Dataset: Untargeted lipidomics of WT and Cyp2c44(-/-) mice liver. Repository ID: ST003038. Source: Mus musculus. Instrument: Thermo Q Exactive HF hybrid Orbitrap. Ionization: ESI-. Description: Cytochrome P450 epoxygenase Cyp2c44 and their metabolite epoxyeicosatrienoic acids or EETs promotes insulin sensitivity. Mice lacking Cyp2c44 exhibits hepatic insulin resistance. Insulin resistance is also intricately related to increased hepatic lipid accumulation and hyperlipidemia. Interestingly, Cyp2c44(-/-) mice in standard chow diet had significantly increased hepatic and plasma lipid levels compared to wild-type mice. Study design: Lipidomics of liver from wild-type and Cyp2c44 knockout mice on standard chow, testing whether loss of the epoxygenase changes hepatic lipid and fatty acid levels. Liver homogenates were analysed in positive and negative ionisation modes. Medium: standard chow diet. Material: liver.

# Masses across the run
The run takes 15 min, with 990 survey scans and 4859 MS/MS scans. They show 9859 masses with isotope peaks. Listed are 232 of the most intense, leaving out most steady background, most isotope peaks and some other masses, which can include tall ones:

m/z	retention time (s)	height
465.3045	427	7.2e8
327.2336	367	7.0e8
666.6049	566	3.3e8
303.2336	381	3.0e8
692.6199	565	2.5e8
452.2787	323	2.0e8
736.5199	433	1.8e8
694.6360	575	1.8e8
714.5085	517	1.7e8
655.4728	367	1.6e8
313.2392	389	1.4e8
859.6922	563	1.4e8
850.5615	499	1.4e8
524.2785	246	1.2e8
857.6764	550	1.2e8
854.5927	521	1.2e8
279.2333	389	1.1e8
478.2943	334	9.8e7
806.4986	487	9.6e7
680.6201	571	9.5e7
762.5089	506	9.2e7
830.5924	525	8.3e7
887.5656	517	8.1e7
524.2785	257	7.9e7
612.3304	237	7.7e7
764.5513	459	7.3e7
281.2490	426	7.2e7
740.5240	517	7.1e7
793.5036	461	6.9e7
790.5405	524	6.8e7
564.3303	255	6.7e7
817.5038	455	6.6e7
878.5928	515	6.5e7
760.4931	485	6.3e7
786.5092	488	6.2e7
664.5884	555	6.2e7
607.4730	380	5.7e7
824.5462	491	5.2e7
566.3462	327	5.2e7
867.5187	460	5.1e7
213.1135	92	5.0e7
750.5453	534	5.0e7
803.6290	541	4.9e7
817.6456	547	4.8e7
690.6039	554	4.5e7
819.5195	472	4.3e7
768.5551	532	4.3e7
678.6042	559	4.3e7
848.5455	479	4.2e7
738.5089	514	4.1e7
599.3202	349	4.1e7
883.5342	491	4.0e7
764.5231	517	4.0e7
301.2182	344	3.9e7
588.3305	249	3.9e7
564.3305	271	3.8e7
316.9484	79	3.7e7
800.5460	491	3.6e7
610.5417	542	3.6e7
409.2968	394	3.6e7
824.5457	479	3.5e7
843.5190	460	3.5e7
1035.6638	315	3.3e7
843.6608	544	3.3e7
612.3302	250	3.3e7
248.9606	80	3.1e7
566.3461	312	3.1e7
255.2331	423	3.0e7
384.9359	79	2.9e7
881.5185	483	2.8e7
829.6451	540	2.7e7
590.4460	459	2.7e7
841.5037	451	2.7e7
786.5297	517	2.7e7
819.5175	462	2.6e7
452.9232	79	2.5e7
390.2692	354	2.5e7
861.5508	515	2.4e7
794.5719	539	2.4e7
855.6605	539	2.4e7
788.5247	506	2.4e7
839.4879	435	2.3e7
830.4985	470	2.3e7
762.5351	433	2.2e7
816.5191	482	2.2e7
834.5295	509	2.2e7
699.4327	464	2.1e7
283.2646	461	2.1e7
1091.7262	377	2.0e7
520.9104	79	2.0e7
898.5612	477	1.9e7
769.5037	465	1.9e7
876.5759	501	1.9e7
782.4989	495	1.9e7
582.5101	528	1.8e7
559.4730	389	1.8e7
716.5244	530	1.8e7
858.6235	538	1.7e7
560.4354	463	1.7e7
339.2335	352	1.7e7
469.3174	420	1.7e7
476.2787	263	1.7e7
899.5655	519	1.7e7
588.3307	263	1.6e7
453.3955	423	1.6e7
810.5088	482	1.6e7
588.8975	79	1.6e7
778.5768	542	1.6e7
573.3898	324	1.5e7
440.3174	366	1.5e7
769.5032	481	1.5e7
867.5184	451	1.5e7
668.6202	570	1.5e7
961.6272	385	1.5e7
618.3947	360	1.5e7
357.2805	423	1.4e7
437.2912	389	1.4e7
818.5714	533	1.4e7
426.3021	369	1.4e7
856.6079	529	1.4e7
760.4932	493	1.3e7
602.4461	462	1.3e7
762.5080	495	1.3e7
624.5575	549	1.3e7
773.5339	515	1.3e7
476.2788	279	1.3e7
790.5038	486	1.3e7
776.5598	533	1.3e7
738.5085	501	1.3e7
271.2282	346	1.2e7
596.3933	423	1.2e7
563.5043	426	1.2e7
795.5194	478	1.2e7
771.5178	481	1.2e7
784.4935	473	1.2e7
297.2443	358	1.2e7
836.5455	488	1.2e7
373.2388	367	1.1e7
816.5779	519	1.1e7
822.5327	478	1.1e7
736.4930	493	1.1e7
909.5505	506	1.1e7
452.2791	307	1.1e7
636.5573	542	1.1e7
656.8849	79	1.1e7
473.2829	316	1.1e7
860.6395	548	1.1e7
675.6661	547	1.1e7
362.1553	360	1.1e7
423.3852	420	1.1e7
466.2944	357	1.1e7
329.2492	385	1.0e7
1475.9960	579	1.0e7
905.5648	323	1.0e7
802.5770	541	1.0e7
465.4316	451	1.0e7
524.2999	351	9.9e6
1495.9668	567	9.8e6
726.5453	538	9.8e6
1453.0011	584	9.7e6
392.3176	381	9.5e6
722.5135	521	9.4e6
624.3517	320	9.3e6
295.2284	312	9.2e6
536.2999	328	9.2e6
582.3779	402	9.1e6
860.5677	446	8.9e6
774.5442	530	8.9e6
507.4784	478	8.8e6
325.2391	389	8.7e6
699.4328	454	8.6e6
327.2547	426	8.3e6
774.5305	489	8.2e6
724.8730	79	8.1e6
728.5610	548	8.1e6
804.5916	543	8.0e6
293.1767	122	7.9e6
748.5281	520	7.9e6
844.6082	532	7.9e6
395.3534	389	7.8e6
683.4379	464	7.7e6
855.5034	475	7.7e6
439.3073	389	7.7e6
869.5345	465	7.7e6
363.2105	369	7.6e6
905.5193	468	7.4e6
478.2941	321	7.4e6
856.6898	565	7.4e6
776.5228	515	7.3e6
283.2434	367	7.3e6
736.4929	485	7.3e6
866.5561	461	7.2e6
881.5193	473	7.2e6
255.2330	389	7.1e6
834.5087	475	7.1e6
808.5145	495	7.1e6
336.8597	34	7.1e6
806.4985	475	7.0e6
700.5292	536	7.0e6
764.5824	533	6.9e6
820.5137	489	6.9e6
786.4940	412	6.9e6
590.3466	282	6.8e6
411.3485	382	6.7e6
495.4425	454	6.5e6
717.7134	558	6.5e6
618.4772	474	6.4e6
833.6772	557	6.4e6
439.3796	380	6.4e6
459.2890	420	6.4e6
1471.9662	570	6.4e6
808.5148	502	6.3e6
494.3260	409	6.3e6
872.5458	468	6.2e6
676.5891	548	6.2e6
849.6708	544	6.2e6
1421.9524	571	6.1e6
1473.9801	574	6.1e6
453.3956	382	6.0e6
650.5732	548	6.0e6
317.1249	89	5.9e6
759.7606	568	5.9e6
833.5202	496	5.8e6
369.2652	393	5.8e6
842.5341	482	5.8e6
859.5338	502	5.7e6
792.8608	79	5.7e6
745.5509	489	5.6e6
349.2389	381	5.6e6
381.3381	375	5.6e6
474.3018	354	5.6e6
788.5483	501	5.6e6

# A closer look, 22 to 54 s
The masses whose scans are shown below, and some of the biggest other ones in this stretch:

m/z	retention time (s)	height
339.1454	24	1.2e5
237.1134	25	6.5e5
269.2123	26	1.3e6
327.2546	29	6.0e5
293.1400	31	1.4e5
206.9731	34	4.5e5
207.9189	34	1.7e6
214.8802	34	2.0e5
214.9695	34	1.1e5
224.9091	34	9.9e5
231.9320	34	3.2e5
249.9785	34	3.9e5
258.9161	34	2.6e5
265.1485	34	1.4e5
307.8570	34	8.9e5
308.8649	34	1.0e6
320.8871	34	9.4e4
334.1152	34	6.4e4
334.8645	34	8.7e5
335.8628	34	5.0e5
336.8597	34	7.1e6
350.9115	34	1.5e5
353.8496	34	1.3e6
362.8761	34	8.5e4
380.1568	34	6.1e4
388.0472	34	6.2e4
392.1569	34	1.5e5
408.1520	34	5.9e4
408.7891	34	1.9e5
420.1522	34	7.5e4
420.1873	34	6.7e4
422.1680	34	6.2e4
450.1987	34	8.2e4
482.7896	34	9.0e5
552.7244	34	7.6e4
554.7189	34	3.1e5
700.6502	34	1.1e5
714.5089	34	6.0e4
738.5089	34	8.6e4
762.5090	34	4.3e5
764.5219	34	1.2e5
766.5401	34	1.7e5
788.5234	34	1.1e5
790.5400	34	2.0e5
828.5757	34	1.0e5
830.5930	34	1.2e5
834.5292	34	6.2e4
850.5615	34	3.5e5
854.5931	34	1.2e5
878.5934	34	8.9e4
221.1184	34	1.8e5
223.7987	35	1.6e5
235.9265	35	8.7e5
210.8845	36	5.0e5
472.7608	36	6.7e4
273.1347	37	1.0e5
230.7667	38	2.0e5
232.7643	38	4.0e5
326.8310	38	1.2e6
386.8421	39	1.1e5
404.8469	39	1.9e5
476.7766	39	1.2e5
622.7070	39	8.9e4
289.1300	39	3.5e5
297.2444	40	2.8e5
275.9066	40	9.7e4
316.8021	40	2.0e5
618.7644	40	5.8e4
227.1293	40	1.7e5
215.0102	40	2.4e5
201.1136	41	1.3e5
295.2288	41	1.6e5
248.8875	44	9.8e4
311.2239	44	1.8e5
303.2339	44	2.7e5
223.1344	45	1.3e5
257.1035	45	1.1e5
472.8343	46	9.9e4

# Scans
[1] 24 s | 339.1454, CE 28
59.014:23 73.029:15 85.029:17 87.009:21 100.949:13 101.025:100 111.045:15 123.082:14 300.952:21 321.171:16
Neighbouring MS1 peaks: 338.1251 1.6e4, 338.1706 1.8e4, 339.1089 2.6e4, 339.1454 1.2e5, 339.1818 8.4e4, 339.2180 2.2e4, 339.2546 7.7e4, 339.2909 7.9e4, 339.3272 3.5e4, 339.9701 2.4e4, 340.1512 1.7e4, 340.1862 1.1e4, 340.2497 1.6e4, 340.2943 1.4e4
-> Tentative composition C17H23O7-. The spectrum may be mixed.
Peak assignments: 123.082: C8H11O-; 111.045: C6H7O2-; 101.025: C4H5O3-; 87.009: C3H3O3-; 85.029: C4H5O2-; 59.014: C2H3O2-

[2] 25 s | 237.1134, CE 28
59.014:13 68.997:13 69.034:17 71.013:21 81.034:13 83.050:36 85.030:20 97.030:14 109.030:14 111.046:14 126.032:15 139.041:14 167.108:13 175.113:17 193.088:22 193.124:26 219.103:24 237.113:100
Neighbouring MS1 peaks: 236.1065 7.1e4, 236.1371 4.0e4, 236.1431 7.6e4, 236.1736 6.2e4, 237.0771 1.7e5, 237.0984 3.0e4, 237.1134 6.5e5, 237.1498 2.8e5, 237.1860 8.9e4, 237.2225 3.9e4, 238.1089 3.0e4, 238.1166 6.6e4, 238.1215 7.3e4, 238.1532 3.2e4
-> The ion is C13H17O4-.
Peak assignments: 237.113: precursor; 219.103: C13H15O3- (loss of H2O); 193.124: C12H17O2- (loss of CO2); 193.088: C11H13O3- (loss of C2H4O); 175.113: C12H15O- (loss of CH2O3); 167.108: C10H15O2- (loss of C3H2O2); 139.041: C7H7O3- (loss of C6H10O); 126.032: C6H6O3-•; 111.046: C6H7O2-; 109.030: C6H5O2-; 97.030: C5H5O2-; 85.030: C4H5O2-; 83.050: C5H7O-; 81.034: C5H5O-; 71.013: C3H3O2-; 69.034: C4H5O-; 68.997: C3HO2-; 59.014: C2H3O2-

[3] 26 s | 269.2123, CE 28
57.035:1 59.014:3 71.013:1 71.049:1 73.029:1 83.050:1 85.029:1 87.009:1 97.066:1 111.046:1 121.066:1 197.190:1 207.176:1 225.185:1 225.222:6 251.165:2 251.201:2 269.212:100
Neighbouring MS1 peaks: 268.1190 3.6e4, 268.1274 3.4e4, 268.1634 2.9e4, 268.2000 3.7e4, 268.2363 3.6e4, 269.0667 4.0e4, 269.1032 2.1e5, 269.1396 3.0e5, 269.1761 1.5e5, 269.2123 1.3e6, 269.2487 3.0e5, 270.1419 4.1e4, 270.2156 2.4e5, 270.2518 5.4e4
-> The ion is C16H29O3-. Class: Fatty Acyls.
Peak assignments: 269.212: precursor; 251.201: C16H27O2- (loss of H2O); 225.222: C15H29O- (loss of CO2); 207.176: C14H23O- (loss of C2H6O2); 121.066: C8H9O-; 111.046: C6H7O2-; 97.066: C6H9O-; 87.009: C3H3O3-; 85.029: C4H5O2-; 83.050: C5H7O-; 73.029: C3H5O2-; 71.013: C3H3O2-; 59.014: C2H3O2-; 57.035: C3H5O-

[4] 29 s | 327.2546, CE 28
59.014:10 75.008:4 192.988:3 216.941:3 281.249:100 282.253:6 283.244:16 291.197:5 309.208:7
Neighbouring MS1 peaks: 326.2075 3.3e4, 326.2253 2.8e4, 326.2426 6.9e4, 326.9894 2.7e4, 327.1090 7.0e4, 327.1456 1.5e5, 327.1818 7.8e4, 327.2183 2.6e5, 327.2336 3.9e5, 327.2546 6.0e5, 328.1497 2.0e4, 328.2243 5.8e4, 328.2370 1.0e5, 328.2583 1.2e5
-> The ion is C19H35O4-. Class: Fatty Acyls.
Peak assignments: 281.249: C18H33O2- (loss of CH2O2); 59.014: C2H3O2-

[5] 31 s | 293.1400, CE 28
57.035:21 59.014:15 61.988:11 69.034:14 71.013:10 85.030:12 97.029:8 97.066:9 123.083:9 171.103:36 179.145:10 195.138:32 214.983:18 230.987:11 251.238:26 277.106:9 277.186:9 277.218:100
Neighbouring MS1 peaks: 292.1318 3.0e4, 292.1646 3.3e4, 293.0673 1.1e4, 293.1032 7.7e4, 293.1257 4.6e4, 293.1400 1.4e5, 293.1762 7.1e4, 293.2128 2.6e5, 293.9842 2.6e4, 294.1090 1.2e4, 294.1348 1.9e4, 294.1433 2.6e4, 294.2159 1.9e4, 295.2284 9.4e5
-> Tentative composition C16H21O5-. Much of the strong signal is not assigned to this ion. The spectrum may be mixed.

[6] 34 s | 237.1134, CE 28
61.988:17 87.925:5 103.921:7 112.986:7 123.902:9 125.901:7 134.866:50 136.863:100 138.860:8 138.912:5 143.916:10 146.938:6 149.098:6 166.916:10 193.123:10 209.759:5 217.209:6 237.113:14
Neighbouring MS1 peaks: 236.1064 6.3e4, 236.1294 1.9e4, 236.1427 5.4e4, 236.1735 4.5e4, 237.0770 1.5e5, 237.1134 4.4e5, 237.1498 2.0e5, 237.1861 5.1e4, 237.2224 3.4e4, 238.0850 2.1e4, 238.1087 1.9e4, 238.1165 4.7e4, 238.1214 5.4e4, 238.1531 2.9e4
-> Tentative composition C13H17O4-. Much of the strong signal is not assigned to this ion. The spectrum may be mixed.

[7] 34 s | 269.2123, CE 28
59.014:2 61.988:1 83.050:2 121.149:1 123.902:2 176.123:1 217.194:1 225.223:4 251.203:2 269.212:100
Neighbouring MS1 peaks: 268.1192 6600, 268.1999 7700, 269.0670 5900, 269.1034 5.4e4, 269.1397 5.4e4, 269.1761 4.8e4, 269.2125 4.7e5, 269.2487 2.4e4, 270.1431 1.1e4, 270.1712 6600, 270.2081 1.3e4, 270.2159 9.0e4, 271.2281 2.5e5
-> The ion is C16H29O3-.
Peak assignments: 269.212: precursor; 251.203: C16H27O2- (loss of H2O); 225.223: C15H29O- (loss of CO2); 83.050: C5H7O-; 59.014: C2H3O2-

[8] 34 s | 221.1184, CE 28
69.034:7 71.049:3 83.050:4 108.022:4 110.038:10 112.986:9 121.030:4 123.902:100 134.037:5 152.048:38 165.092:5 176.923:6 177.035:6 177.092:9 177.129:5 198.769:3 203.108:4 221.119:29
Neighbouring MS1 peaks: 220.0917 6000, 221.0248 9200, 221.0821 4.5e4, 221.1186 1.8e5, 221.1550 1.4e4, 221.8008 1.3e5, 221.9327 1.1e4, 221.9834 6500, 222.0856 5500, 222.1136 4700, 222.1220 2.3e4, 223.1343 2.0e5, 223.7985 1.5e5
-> The ion is C13H17O3-. Much of the strong signal is not assigned to this ion. The spectrum may be mixed.

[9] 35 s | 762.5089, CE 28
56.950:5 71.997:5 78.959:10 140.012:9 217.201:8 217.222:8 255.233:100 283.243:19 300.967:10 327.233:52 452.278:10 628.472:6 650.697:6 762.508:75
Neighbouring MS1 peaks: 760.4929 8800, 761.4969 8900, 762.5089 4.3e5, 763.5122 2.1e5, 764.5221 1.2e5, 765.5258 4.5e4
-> Fragments are those of a phosphatidylethanolamine. Mass fits PE 16:0_22:6, C43H74NO8P, as [M-H]-. Double-bond positions are not determined.
Peak assignments: 762.508: precursor; 452.278: C21H43NO7P-; 327.233: C22H31O2-; 283.243: C21H31-; 255.233: C16H31O2-; 140.012: C2H7NO4P-; 78.959: O3P-

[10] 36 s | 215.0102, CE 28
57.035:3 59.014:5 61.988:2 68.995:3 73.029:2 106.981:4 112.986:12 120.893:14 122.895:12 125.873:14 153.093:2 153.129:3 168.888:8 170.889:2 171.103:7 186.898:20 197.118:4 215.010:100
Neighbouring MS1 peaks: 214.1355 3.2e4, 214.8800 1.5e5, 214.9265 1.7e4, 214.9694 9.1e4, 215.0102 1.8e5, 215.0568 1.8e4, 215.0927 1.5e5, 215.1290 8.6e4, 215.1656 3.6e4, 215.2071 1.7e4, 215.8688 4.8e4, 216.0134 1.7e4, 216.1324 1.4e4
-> Tentative composition C10H3N2O4-. The call may need more than this one scan. The spectrum may be mixed.

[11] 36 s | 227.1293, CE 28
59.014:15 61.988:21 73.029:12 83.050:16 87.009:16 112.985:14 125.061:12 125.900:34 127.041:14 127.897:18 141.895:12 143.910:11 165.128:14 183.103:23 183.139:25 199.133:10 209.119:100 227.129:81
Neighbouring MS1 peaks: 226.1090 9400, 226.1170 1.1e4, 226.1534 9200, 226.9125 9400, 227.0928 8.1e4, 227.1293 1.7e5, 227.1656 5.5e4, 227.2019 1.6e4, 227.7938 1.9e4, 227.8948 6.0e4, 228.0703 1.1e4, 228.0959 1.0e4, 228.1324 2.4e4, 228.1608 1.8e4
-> The ion is C12H19O4-.
Peak assignments: 227.129: precursor; 209.119: C12H17O3- (loss of H2O); 183.139: C11H19O2- (loss of CO2); 183.103: C10H15O3- (loss of C2H4O); 165.128: C11H17O- (loss of CH2O3); 127.041: C6H7O3-; 125.061: C7H9O2-; 87.009: C3H3O3-; 83.050: C5H7O-; 73.029: C3H5O2-; 59.014: C2H3O2-

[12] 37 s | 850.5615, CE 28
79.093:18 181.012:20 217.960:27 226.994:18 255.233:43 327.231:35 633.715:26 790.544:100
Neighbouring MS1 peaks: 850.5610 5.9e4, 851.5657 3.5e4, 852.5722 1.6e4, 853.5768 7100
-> The ion is C47H81NO10P-. This scan alone may not settle the call.

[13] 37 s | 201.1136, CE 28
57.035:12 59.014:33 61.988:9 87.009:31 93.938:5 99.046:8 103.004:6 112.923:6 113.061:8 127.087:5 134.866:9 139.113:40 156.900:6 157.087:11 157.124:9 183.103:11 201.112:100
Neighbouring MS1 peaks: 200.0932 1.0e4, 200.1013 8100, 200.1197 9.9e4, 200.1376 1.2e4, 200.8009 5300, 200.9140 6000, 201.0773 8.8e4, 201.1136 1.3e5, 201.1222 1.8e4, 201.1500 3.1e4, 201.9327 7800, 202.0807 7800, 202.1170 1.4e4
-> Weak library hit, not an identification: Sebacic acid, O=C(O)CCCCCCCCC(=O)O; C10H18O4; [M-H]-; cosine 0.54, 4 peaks. Candidate ion formulas, none certain: C10H17O4-, score 0.97. If C10H17O4-: fragments: 183.103 C10H15O3-, 157.124 C9H17O2-, 157.087 C8H13O3-, 139.113 C9H15O-, 113.061 C6H9O2-, 103.004 C3H3O4-, 99.046 C5H7O2-, 87.009 C3H3O3-, 59.014 C2H3O2-, 57.035 C3H5O-. The spectrum may be mixed.

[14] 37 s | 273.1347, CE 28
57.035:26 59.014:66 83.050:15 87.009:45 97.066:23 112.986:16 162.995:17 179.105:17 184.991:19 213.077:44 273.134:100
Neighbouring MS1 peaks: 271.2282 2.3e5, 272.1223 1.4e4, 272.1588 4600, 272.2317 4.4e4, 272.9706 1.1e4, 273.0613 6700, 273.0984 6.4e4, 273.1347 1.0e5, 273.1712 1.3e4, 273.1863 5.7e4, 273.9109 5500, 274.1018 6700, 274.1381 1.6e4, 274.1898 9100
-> The ion is C13H21O6-.
Peak assignments: 273.134: precursor; 213.077: C10H13O5- (loss of C3H8O); 97.066: C6H9O-; 87.009: C3H3O3-; 83.050: C5H7O-; 59.014: C2H3O2-; 57.035: C3H5O-

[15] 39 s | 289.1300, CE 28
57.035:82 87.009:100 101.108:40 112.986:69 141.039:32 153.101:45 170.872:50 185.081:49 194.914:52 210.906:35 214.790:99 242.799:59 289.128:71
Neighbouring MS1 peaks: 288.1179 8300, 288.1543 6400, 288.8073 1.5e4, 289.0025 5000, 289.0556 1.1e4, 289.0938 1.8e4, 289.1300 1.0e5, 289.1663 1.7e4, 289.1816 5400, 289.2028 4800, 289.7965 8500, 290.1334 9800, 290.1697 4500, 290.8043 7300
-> Tentative composition C13H21O7-. This scan alone may not settle the call. Much of the strong signal is not assigned to this ion.

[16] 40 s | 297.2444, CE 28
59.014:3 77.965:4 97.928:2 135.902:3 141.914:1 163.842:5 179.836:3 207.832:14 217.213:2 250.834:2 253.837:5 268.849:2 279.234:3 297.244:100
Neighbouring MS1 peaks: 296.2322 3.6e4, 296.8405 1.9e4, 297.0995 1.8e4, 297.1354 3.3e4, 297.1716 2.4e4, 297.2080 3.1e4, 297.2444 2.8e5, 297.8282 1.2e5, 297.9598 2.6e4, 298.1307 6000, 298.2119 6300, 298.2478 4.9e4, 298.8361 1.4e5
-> Tentative composition C18H33O3-.

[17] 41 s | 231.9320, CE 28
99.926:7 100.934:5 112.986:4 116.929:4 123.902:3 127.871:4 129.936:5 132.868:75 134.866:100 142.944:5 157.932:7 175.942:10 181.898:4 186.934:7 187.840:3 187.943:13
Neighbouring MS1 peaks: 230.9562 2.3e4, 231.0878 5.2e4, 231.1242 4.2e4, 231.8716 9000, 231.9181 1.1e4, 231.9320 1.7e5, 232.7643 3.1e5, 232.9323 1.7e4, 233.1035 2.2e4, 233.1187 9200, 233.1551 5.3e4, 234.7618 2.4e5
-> Likely inorganic or metal-containing ion.

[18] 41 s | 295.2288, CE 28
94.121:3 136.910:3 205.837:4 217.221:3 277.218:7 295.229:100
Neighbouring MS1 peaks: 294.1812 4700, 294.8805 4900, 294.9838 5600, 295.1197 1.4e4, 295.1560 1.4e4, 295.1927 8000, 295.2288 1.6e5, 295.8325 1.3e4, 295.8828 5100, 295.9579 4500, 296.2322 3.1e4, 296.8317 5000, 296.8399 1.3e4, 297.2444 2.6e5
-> Tentative composition C18H31O3-.

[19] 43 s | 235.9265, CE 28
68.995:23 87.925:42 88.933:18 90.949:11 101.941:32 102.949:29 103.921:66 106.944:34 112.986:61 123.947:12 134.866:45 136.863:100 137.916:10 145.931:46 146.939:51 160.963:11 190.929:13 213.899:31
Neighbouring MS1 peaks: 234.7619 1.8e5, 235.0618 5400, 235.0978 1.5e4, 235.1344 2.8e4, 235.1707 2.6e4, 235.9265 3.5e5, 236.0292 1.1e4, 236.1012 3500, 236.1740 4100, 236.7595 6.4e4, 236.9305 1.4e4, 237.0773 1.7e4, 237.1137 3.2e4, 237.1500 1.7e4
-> Likely inorganic or metal-containing ion.

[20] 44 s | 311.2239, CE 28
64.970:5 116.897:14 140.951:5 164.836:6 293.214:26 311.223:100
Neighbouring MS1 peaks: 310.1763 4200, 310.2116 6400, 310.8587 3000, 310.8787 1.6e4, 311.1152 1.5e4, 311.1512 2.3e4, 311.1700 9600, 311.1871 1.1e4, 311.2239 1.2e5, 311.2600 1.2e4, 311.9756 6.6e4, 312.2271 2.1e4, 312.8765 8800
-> The ion is C18H31O4-. This scan alone may not settle the call.

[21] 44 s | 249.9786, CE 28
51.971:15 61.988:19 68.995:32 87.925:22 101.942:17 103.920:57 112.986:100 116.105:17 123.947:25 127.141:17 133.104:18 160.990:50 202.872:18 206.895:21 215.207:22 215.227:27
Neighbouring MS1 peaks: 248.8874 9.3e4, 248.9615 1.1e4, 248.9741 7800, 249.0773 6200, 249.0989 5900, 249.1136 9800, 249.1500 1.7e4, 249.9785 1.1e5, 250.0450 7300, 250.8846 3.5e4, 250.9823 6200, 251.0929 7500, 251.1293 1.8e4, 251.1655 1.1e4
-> Likely inorganic or metal-containing ion.

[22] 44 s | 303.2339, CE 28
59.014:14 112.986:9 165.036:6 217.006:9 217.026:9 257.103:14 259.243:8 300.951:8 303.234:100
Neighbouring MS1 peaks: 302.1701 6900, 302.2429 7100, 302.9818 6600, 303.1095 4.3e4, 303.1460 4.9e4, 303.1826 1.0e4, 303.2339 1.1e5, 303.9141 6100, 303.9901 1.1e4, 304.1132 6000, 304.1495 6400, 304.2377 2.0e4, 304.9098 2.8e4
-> Tentative composition C20H31O2-. The spectrum may be mixed.

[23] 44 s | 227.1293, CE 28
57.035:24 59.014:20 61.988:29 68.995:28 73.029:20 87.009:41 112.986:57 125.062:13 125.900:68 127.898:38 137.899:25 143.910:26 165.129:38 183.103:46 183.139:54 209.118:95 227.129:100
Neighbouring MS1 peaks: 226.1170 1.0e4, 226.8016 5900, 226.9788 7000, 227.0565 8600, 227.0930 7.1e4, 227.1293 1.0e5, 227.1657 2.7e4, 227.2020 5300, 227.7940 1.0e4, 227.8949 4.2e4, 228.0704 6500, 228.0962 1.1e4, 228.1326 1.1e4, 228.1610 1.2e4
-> The ion is C12H19O4-.
Peak assignments: 227.129: precursor; 209.118: C12H17O3- (loss of H2O); 183.139: C11H19O2- (loss of CO2); 183.103: C10H15O3- (loss of C2H4O); 165.129: C11H17O- (loss of CH2O3); 87.009: C3H3O3-; 73.029: C3H5O2-; 59.014: C2H3O2-; 57.035: C3H5O-

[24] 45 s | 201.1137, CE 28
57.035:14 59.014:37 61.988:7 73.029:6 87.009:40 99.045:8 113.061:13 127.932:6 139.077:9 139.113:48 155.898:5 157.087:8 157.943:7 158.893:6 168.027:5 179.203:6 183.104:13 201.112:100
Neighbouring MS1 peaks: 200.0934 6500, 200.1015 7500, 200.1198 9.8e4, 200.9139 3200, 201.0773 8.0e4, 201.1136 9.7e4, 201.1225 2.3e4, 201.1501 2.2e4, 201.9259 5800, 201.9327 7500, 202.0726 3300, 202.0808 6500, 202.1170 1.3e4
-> The ion is C10H17O4-.
Peak assignments: 201.112: precursor; 183.104: C10H15O3- (loss of H2O); 157.087: C8H13O3- (loss of C2H4O); 139.113: C9H15O- (loss of CH2O3); 139.077: C8H11O2- (loss of C2H6O2); 113.061: C6H9O2- (loss of C4H8O2); 99.045: C5H7O2-; 87.009: C3H3O3-; 73.029: C3H5O2-; 59.014: C2H3O2-; 57.035: C3H5O-

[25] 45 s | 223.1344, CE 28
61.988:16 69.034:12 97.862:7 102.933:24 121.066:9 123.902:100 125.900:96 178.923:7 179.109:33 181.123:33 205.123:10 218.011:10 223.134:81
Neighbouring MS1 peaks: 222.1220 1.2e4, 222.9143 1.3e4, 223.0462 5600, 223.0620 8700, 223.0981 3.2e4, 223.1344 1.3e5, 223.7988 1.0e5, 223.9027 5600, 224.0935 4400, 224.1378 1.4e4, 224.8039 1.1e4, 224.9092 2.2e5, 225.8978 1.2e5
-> The ion is C13H19O3-. Much of the strong signal is not assigned to this ion. The spectrum may be mixed.

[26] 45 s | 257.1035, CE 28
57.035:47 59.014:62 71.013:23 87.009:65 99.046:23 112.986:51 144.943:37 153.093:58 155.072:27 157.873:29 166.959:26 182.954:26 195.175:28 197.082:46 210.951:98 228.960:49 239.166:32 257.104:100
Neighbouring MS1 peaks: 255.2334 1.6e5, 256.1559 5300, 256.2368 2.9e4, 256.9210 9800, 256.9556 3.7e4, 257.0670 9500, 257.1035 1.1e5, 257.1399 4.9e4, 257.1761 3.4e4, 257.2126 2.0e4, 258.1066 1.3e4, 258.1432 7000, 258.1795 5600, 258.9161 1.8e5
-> Tentative composition C12H17O6-. The spectrum may be mixed.

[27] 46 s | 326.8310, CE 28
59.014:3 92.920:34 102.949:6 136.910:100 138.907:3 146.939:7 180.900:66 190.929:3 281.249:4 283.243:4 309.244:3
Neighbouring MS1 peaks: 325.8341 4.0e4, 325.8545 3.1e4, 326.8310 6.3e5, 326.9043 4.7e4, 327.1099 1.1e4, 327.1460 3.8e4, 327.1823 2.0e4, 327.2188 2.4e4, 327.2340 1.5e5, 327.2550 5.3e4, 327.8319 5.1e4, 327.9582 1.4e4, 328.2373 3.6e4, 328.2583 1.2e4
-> Likely inorganic or metal-containing ion.

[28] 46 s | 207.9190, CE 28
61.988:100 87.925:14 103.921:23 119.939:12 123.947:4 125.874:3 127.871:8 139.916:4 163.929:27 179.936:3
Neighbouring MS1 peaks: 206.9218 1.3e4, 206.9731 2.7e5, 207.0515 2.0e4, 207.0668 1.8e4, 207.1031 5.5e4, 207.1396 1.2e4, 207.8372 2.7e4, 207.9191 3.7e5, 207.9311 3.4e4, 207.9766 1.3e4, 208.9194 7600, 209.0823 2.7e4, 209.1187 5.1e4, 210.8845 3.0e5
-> Likely inorganic or metal-containing ion.

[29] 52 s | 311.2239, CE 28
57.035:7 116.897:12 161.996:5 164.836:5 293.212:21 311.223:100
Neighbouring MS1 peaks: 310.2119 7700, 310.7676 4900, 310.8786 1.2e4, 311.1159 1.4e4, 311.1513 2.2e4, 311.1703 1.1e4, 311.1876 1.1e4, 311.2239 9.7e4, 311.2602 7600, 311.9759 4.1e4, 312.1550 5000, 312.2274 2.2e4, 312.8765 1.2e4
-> The ion is C18H31O4-. Class: Fatty Acyls.
Peak assignments: 311.223: precursor; 293.212: C18H29O3- (loss of H2O); 57.035: C3H5O-

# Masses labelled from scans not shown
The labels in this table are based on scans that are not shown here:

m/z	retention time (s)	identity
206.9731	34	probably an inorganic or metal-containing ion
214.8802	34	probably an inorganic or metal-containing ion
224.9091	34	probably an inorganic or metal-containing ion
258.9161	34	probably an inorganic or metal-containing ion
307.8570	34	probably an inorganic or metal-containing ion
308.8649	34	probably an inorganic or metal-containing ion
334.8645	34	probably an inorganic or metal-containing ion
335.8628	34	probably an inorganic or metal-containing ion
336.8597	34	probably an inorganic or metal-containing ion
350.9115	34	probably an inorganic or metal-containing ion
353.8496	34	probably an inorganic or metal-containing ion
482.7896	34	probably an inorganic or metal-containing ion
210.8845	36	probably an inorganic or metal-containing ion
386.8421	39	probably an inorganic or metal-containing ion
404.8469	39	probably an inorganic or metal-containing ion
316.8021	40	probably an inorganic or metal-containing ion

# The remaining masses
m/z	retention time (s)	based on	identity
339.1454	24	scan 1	tentatively C17H23O7- (the spectrum may be mixed)
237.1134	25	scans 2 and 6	C13H17O4-
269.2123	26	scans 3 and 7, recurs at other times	C16H29O3- (perhaps background, or a peak's tail)
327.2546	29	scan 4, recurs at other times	C19H35O4- (perhaps background, or a peak's tail)
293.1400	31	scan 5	tentatively C16H21O5- (the spectrum may be mixed)
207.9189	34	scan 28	probably an inorganic or metal-containing ion
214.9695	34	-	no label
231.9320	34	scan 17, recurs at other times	probably an inorganic or metal-containing ion (perhaps background, or a peak's tail)
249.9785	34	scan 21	probably an inorganic or metal-containing ion
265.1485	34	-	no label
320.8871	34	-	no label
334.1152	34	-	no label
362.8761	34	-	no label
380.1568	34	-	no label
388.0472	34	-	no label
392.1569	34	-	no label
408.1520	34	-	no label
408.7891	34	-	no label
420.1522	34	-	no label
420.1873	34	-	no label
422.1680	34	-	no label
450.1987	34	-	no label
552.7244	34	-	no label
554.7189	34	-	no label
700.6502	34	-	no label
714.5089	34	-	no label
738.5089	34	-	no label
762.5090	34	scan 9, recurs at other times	PE 16:0_22:6, C43H74NO8P [M-H]- (perhaps background, or a peak's tail)
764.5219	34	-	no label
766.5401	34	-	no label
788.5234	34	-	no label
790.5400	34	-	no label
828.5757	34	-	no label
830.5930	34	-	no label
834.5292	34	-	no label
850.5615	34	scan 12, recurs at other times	probably C47H81NO10P- (perhaps background, or a peak's tail)
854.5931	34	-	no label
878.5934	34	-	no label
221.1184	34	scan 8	probably C13H17O3- (the spectrum may be mixed)
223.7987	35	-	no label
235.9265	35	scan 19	probably an inorganic or metal-containing ion
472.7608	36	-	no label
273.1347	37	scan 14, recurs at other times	C13H21O6- (perhaps background, or a peak's tail)
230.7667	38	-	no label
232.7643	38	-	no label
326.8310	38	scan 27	probably an inorganic or metal-containing ion
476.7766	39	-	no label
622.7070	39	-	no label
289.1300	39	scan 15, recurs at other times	tentatively C13H21O7- (the spectrum may be mixed) (perhaps background, or a peak's tail)
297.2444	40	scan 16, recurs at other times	tentatively C18H33O3- (perhaps background, or a peak's tail)
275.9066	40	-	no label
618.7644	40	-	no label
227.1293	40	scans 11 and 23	C12H19O4-
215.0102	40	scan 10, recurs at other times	tentatively C10H3N2O4- (the spectrum may be mixed) (perhaps background, or a peak's tail)
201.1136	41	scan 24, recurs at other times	C10H17O4- (perhaps background, or a peak's tail)
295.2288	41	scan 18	tentatively C18H31O3-
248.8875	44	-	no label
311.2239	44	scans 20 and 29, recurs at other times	probably C18H31O4- (perhaps background, or a peak's tail)
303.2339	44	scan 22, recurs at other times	tentatively C20H31O2- (the spectrum may be mixed) (perhaps background, or a peak's tail)
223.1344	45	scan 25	probably C13H19O3- (the spectrum may be mixed)
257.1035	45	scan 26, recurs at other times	tentatively C12H17O6- (the spectrum may be mixed) (perhaps background, or a peak's tail)
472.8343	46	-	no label